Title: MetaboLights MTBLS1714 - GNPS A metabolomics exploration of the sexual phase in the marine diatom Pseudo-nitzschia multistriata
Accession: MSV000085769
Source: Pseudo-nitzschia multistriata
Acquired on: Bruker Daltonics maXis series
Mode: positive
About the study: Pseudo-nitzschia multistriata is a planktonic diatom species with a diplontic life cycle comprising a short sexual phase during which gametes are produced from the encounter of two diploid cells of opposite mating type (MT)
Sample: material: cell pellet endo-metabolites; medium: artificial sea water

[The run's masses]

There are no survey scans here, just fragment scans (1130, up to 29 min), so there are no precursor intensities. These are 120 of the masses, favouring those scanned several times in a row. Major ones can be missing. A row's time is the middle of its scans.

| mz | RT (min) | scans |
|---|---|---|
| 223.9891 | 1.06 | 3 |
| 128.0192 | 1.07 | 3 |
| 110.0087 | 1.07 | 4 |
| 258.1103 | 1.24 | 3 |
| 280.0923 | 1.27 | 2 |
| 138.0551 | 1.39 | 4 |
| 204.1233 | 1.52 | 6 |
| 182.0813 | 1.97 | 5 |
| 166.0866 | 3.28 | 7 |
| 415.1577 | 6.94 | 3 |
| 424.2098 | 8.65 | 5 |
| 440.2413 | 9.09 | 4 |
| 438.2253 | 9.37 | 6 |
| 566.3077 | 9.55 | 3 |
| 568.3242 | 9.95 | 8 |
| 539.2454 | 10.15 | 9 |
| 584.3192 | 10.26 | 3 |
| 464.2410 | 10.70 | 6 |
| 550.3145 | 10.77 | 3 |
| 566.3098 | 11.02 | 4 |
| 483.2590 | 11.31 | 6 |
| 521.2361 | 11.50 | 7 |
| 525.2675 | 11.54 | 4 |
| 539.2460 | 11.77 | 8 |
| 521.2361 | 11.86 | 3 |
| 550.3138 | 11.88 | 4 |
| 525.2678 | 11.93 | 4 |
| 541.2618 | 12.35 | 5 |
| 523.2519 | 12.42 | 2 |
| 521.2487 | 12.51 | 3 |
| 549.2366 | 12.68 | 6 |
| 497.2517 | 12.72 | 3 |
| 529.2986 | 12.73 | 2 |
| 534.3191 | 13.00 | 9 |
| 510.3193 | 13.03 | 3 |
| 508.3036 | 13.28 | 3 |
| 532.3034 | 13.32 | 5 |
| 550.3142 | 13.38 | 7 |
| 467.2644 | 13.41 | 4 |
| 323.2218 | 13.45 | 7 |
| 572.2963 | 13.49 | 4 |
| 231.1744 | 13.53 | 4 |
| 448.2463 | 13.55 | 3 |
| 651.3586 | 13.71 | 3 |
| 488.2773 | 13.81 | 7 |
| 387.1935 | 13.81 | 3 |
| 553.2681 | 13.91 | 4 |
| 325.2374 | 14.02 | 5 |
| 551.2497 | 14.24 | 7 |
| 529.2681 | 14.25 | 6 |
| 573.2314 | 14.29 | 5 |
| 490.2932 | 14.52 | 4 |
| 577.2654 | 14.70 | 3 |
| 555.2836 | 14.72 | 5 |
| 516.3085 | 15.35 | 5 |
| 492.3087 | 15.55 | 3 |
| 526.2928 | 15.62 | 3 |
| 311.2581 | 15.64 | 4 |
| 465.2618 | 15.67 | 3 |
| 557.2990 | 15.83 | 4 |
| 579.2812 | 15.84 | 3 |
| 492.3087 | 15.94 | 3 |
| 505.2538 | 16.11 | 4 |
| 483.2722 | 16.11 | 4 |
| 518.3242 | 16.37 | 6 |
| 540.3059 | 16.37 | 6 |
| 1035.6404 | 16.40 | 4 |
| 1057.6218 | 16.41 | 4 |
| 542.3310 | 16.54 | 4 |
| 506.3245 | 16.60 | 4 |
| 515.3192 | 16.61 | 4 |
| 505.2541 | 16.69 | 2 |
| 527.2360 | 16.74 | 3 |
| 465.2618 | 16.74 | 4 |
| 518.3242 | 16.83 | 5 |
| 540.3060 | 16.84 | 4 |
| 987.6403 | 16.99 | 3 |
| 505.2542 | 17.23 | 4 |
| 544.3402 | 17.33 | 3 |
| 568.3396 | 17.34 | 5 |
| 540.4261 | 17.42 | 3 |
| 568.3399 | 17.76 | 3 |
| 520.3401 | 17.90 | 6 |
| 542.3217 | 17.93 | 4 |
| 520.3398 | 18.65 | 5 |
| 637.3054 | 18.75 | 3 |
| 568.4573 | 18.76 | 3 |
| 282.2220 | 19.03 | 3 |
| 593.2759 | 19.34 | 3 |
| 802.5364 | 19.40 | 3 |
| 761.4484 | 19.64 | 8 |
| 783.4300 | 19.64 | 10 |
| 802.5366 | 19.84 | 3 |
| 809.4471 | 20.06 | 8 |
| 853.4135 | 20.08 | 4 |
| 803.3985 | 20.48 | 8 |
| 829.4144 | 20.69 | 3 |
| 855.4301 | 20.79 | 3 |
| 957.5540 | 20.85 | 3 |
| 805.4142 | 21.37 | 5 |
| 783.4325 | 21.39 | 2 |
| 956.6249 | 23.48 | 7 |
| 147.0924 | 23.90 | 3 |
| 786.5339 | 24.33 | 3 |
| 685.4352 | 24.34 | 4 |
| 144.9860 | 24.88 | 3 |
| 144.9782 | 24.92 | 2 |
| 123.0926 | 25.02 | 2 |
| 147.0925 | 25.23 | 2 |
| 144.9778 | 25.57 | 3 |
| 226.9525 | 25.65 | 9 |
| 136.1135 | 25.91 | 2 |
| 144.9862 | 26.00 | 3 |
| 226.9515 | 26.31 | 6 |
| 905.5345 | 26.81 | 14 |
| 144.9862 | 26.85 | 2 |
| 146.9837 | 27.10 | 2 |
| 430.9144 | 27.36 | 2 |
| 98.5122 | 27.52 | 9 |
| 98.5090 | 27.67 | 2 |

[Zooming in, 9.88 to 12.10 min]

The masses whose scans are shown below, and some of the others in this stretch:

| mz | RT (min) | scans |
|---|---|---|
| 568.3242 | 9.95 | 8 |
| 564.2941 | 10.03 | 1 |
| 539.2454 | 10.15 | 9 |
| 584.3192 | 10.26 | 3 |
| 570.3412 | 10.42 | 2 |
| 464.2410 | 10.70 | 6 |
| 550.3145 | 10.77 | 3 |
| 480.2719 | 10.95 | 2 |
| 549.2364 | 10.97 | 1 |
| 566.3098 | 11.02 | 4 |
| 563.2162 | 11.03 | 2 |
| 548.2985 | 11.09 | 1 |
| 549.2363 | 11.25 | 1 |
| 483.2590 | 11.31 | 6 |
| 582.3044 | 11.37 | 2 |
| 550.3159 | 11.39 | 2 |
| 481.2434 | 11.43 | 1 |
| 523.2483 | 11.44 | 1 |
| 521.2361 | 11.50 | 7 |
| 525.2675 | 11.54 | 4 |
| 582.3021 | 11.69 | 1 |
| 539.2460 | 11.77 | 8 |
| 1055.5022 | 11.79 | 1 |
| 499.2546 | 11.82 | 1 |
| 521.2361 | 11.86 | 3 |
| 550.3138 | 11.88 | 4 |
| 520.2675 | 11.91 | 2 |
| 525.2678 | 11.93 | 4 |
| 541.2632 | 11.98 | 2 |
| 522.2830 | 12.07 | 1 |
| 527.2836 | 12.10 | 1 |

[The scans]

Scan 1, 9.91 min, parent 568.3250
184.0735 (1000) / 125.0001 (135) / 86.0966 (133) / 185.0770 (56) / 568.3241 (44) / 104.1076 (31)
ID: Tentatively the lipid PC 18:1;O2 (C26H50NO10P, [M+H]+). (p = 0.89).
Assigned peaks: m/z 86.0966 C5H12N+ | m/z 125.0001 C2H6O4P+ | m/z 184.0735 C5H15NO4P+ | m/z 568.3241 C26H51NO10P+ (precursor)

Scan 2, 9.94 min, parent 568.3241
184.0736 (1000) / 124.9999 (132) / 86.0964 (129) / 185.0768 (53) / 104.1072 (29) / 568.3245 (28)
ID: Tentatively the lipid PC 18:1;O2 (C26H50NO10P, [M+H]+). (p = 0.89).
Assigned peaks: m/z 86.0964 C5H12N+ | m/z 124.9999 C2H6O4P+ | m/z 184.0736 C5H15NO4P+ | m/z 568.3245 C26H51NO10P+ (precursor)

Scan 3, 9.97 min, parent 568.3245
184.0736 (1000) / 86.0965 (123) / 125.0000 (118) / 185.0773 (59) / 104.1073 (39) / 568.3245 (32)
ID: Tentatively the lipid PC 18:1;O2 (C26H50NO10P, [M+H]+). (p = 0.89).
Assigned peaks: m/z 86.0965 C5H12N+ | m/z 125.0000 C2H6O4P+ | m/z 184.0736 C5H15NO4P+ | m/z 568.3245 C26H51NO10P+ (precursor)

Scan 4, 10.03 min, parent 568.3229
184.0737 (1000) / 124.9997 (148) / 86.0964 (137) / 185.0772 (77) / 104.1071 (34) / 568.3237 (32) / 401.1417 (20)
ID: Tentatively the lipid PC 18:1;O2 (C26H50NO10P, [M+H]+). (p = 0.89).
Assigned peaks: m/z 86.0964 C5H12N+ | m/z 124.9997 C2H6O4P+ | m/z 184.0737 C5H15NO4P+ | m/z 568.3237 C26H51NO10P+ (precursor)

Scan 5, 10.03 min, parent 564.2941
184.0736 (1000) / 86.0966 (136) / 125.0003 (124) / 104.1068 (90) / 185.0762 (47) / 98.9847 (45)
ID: Best ion formula, uncertain: C26H47NO10P+. (p = 0.63).
Assigned peaks: m/z 86.0966 C5H12N+ | m/z 98.9847 H4O4P+ | m/z 104.1068 C5H14NO+ | m/z 125.0003 C2H6O4P+ | m/z 184.0736 C5H15NO4P+

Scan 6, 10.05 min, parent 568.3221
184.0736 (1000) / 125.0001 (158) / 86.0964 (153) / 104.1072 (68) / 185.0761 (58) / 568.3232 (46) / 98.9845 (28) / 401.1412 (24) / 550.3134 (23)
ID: Tentatively the lipid PC 18:1;O2 (C26H50NO10P, [M+H]+). (p = 0.89).
Assigned peaks: m/z 86.0964 C5H12N+ | m/z 104.1072 C5H14NO+ | m/z 125.0001 C2H6O4P+ | m/z 184.0736 C5H15NO4P+ | m/z 568.3232 C26H51NO10P+ (precursor)

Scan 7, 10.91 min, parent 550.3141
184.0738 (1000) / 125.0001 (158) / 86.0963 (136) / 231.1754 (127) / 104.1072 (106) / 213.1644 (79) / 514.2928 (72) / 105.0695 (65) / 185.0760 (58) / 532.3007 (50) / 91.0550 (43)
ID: C26H49NO9P+; most likely C26H48NO9P as [M+H]+. No structure assigned. (p = 0.86). Class: Glycerophospholipids.
Assigned peaks: m/z 86.0963 C5H12N+ | m/z 91.0550 C7H7+ | m/z 104.1072 C5H14NO+ | m/z 105.0695 C8H9+ | m/z 125.0001 C2H6O4P+ | m/z 184.0738 C5H15NO4P+ | m/z 213.1644 C16H21+ | m/z 231.1754 C16H23O+ | m/z 514.2928 C26H45NO7P+

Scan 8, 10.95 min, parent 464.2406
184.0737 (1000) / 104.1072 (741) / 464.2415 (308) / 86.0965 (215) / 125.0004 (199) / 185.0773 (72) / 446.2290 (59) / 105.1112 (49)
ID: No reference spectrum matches. No confident formula. Fragments with one fitting formula: 104.1072 C5H14NO+, 86.0965 C5H12N+.

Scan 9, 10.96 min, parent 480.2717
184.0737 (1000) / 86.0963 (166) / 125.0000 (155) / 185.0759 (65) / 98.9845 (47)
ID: Best ion formula, uncertain: C22H43NO8P+. (p = 0.89). Class: Glycerophospholipids.
Assigned peaks: m/z 86.0963 C5H12N+ | m/z 98.9845 H4O4P+ | m/z 125.0000 C2H6O4P+ | m/z 184.0737 C5H15NO4P+

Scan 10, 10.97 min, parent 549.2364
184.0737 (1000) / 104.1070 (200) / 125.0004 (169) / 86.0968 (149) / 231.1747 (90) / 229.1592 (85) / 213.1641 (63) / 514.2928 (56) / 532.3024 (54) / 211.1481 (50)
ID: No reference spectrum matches. Formula candidates: C32H34N2NaO5+ 0.19. Fragments with one fitting formula: 104.1070 C5H14NO+, 86.0968 C5H12N+.

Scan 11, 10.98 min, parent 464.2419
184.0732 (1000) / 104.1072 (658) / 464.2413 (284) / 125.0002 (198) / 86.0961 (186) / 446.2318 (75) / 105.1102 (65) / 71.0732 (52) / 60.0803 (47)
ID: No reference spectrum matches. Formula candidates: C21H39NO8P+ 0.54. Top candidate: [M+H]+ of C21H38NO8P. If C21H39NO8P+: assigned ions: 446.2318 C21H37NO7P+, 184.0732 C5H15NO4P+, 125.0002 C2H6O4P+, 104.1072 C5H14NO+, 86.0961 C5H12N+, 60.0803 C3H10N+.

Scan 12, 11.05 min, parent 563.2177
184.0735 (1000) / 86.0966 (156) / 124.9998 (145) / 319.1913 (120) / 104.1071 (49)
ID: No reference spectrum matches. Formula candidates: C20H36N4NaO13+ 0.62. Top candidate: [M+Na]+ of C20H36N4O13. If C20H36N4NaO13+: fragment formulas: 104.1071 C5H14NO+, 86.0966 C5H12N+.

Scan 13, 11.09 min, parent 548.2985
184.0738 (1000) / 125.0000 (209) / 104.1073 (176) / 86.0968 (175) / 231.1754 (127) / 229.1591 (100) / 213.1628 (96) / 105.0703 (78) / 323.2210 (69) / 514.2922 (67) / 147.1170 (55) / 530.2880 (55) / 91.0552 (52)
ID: Best formula C26H46NO9P as [M+H]+; not identified further.
Assigned peaks: m/z 86.0968 C5H12N+ | m/z 91.0552 C7H7+ | m/z 104.1073 C5H14NO+ | m/z 105.0703 C8H9+ | m/z 125.0000 C2H6O4P+ | m/z 147.1170 C11H15+ | m/z 184.0738 C5H15NO4P+ | m/z 229.1591 C16H21O+ | m/z 231.1754 C16H23O+ | m/z 323.2210 C19H31O4+ | m/z 530.2880 C26H45NO8P+

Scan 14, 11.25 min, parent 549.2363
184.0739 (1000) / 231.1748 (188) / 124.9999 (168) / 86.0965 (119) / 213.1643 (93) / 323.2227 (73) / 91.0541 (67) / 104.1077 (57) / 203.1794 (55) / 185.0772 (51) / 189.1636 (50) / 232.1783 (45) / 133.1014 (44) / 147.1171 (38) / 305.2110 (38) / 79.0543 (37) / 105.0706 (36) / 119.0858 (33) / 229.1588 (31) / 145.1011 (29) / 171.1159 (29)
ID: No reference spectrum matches. No confident formula. Fragments with one fitting formula: 91.0541 C7H7+, 86.0965 C5H12N+.

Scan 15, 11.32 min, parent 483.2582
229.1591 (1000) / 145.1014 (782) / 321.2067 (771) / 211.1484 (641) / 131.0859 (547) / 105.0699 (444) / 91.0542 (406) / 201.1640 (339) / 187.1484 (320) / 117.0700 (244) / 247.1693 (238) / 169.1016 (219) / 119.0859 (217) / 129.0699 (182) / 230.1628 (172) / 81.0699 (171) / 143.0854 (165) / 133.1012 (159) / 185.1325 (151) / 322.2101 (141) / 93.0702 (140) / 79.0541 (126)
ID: The ion is C25H39O9+. (p = 0.98).
Assigned peaks: m/z 79.0541 C6H7+ | m/z 81.0699 C6H9+ | m/z 91.0542 C7H7+ | m/z 93.0702 C7H9+ | m/z 105.0699 C8H9+ | m/z 117.0700 C9H9+ | m/z 119.0859 C9H11+ | m/z 129.0699 C10H9+ | m/z 131.0859 C10H11+ | m/z 133.1012 C10H13+ | m/z 143.0854 C11H11+ | m/z 145.1014 C11H13+ | m/z 169.1016 C13H13+ | m/z 185.1325 C14H17+ | m/z 187.1484 C14H19+ | m/z 201.1640 C15H21+ | m/z 211.1484 C16H19+ | m/z 229.1591 C16H21O+ | m/z 247.1693 C16H23O2+ | m/z 321.2067 C19H29O4+

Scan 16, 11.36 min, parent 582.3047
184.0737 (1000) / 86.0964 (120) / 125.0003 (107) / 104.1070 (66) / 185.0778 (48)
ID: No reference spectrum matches. No confident formula. Fragments with one fitting formula: 104.1070 C5H14NO+, 86.0964 C5H12N+.

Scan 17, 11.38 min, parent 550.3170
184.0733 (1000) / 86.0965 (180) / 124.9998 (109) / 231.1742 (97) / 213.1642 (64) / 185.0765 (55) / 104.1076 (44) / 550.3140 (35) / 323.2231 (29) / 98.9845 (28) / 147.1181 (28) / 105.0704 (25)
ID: The ion is C26H49NO9P+. (p = 0.92). Class: Glycerophospholipids.
Assigned peaks: m/z 86.0965 C5H12N+ | m/z 104.1076 C5H14NO+ | m/z 124.9998 C2H6O4P+ | m/z 184.0733 C5H15NO4P+ | m/z 213.1642 C16H21+ | m/z 231.1742 C16H23O+ | m/z 550.3140 C26H49NO9P+ (precursor)

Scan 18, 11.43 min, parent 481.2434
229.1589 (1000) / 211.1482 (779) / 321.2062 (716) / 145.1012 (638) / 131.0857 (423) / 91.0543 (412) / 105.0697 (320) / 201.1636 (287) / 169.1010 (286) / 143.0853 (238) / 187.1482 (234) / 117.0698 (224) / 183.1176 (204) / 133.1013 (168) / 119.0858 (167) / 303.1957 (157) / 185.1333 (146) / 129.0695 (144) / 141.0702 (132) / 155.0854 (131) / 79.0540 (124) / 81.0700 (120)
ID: The ion is C25H37O9+. (p = 0.97).
Assigned peaks: m/z 79.0540 C6H7+ | m/z 81.0700 C6H9+ | m/z 91.0543 C7H7+ | m/z 105.0697 C8H9+ | m/z 117.0698 C9H9+ | m/z 119.0858 C9H11+ | m/z 129.0695 C10H9+ | m/z 131.0857 C10H11+ | m/z 133.1013 C10H13+ | m/z 141.0702 C11H9+ | m/z 143.0853 C11H11+ | m/z 145.1012 C11H13+ | m/z 155.0854 C12H11+ | m/z 169.1010 C13H13+ | m/z 183.1176 C14H15+ | m/z 185.1333 C14H17+ | m/z 187.1482 C14H19+ | m/z 201.1636 C15H21+ | m/z 211.1482 C16H19+ | m/z 229.1589 C16H21O+ | m/z 303.1957 C19H27O3+ | m/z 321.2062 C19H29O4+

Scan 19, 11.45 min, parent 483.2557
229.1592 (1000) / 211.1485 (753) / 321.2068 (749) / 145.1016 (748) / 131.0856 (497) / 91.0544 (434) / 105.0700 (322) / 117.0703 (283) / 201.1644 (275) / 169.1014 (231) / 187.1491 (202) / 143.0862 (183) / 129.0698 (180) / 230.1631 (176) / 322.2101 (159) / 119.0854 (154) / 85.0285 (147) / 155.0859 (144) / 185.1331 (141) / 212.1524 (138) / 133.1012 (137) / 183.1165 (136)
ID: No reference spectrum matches. Formula candidates: C20H39N2O11+ 0.29. Fragments with one fitting formula: 169.1014 C13H13+, 155.0859 C12H11+, 145.1016 C11H13+, 143.0862 C11H11+, 133.1012 C10H13+, 131.0856 C10H11+, 129.0698 C10H9+, 119.0854 C9H11+, 117.0703 C9H9+, 105.0700 C8H9+, 91.0544 C7H7+, 85.0285 C4H5O2+.

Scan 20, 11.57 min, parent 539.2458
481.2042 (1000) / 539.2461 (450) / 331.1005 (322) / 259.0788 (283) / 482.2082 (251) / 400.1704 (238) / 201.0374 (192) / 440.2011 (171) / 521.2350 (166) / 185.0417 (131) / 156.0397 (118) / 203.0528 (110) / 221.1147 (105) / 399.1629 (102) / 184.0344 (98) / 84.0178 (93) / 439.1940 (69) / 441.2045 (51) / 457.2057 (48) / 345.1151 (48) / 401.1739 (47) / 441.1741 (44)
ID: C25H40NaO11+; most likely C25H40O11 as [M+Na]+. No structure assigned. This scan alone may not settle the call. (p = 0.81).
Assigned peaks: m/z 185.0417 C6H10NaO5+ | m/z 201.0374 C6H10NaO6+ | m/z 203.0528 C6H12NaO6+ | m/z 221.1147 C11H18NaO3+ | m/z 259.0788 C9H16NaO7+ | m/z 331.1005 C12H20NaO9+ | m/z 345.1151 C13H22NaO9+ | m/z 399.1629 C17H28NaO9+ | m/z 439.1940 C20H32NaO9+ | m/z 440.2011 C20H33NaO9+• | m/z 441.1741 C19H30NaO10+ | m/z 457.2057 C20H34NaO10+ | m/z 481.2042 C22H34NaO10+ | m/z 521.2350 C25H38NaO10+ | m/z 539.2461 C25H40NaO11+ (precursor)

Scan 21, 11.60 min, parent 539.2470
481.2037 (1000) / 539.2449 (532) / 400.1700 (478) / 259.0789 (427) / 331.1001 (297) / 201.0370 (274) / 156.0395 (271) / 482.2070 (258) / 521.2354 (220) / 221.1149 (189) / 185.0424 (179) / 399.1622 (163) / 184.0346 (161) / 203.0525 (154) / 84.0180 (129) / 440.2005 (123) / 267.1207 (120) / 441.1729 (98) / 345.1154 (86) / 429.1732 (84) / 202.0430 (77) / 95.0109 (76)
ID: C25H40NaO11+; most likely C25H40O11 as [M+Na]+. No structure assigned. This scan alone may not settle the call. (p = 0.80).
Assigned peaks: m/z 95.0109 C3H4NaO2+ | m/z 185.0424 C6H10NaO5+ | m/z 201.0370 C6H10NaO6+ | m/z 203.0525 C6H12NaO6+ | m/z 221.1149 C11H18NaO3+ | m/z 259.0789 C9H16NaO7+ | m/z 267.1207 C12H20NaO5+ | m/z 331.1001 C12H20NaO9+ | m/z 345.1154 C13H22NaO9+ | m/z 399.1622 C17H28NaO9+ | m/z 429.1732 C18H30NaO10+ | m/z 441.1729 C19H30NaO10+ | m/z 481.2037 C22H34NaO10+ | m/z 521.2354 C25H38NaO10+ | m/z 539.2449 C25H40NaO11+ (precursor)

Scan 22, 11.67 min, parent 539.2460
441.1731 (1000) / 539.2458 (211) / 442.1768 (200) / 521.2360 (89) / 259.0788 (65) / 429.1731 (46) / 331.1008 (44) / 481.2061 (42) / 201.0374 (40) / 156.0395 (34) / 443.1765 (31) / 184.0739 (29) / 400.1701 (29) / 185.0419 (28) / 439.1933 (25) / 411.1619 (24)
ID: C25H40NaO11+; most likely C25H40O11 as [M+Na]+. No structure assigned. This scan alone may not settle the call. (p = 0.85).
Assigned peaks: m/z 201.0374 C6H10NaO6+ | m/z 259.0788 C9H16NaO7+ | m/z 331.1008 C12H20NaO9+ | m/z 429.1731 C18H30NaO10+ | m/z 441.1731 C19H30NaO10+ | m/z 521.2360 C25H38NaO10+ | m/z 539.2458 C25H40NaO11+ (precursor)

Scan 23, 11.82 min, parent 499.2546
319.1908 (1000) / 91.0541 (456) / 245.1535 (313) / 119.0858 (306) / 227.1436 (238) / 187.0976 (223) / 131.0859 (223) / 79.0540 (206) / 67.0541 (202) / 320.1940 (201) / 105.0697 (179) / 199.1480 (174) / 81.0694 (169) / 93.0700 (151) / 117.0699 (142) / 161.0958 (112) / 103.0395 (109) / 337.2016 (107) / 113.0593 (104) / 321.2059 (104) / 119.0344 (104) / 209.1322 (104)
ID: Best ion formula, uncertain: C25H39O10+. (p = 0.80).
Assigned peaks: m/z 67.0541 C5H7+ | m/z 79.0540 C6H7+ | m/z 81.0694 C6H9+ | m/z 91.0541 C7H7+ | m/z 93.0700 C7H9+ | m/z 103.0395 C4H7O3+ | m/z 105.0697 C8H9+ | m/z 113.0593 C6H9O2+ | m/z 117.0699 C9H9+ | m/z 119.0344 C4H7O4+ | m/z 119.0858 C9H11+ | m/z 131.0859 C10H11+ | m/z 161.0958 C11H13O+ | m/z 187.0976 C9H15O4+ | m/z 199.1480 C15H19+ | m/z 209.1322 C16H17+ | m/z 227.1436 C16H19O+ | m/z 245.1535 C16H21O2+ | m/z 319.1908 C19H27O4+ | m/z 321.2059 C19H29O4+ | m/z 337.2016 C19H29O5+

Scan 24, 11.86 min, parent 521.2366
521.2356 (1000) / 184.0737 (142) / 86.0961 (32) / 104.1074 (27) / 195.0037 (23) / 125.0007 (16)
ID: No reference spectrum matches. No confident formula. Fragments with one fitting formula: 104.1074 C5H14NO+, 86.0961 C5H12N+.

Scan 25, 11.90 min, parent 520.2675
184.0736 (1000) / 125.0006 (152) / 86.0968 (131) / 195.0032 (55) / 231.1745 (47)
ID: Tentatively the lipid PC 16:3;O (C24H42NO9P, [M+H]+). (p = 0.60).
Assigned peaks: m/z 86.0968 C5H12N+ | m/z 125.0006 C2H6O4P+ | m/z 184.0736 C5H15NO4P+ | m/z 231.1745 C16H23O+

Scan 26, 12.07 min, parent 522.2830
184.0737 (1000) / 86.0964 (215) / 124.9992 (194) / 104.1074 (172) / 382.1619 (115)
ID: Tentatively the lipid PC 16:1;O2 (C24H46NO10P, [M+H-H2O]+). (p = 0.73).
Assigned peaks: m/z 86.0964 C5H12N+ | m/z 104.1074 C5H14NO+ | m/z 124.9992 C2H6O4P+ | m/z 184.0737 C5H15NO4P+ | m/z 382.1619 C15H29NO8P+

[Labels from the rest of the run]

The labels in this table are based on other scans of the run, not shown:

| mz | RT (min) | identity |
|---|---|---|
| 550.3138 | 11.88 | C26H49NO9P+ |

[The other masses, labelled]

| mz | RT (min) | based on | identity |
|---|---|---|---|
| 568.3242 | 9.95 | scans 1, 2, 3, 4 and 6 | tentatively PC 18:1;O2, C26H50NO10P [M+H]+ |
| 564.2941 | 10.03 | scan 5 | tentatively C26H47NO10P+ |
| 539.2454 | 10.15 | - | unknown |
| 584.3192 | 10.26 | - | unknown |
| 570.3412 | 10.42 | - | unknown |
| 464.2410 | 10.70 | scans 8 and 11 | unknown |
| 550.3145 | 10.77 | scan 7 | probably C26H48NO9P [M+H]+ |
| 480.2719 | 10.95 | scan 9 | tentatively C22H43NO8P+ |
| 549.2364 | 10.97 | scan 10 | unknown |
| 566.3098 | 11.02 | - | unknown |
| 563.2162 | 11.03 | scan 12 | unknown |
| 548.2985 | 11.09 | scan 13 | probably C26H46NO9P [M+H]+ |
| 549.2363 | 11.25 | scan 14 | unknown |
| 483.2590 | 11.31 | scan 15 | C25H39O9+ |
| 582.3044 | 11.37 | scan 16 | unknown |
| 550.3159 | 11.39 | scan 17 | C26H49NO9P+ |
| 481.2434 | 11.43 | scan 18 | C25H37O9+ |
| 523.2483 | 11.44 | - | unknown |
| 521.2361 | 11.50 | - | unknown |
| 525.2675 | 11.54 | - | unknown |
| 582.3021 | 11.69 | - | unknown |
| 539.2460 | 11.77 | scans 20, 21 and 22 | probably C25H40O11 [M+Na]+ |
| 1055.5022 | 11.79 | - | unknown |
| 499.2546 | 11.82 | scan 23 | tentatively C25H39O10+ |
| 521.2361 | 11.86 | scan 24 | unknown |
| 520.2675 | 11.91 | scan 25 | tentatively PC 16:3;O, C24H42NO9P [M+H]+ |
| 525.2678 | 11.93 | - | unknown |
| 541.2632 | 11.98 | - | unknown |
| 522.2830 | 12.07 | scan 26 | tentatively PC 16:1;O2, C24H46NO10P [M+H-H2O]+ |
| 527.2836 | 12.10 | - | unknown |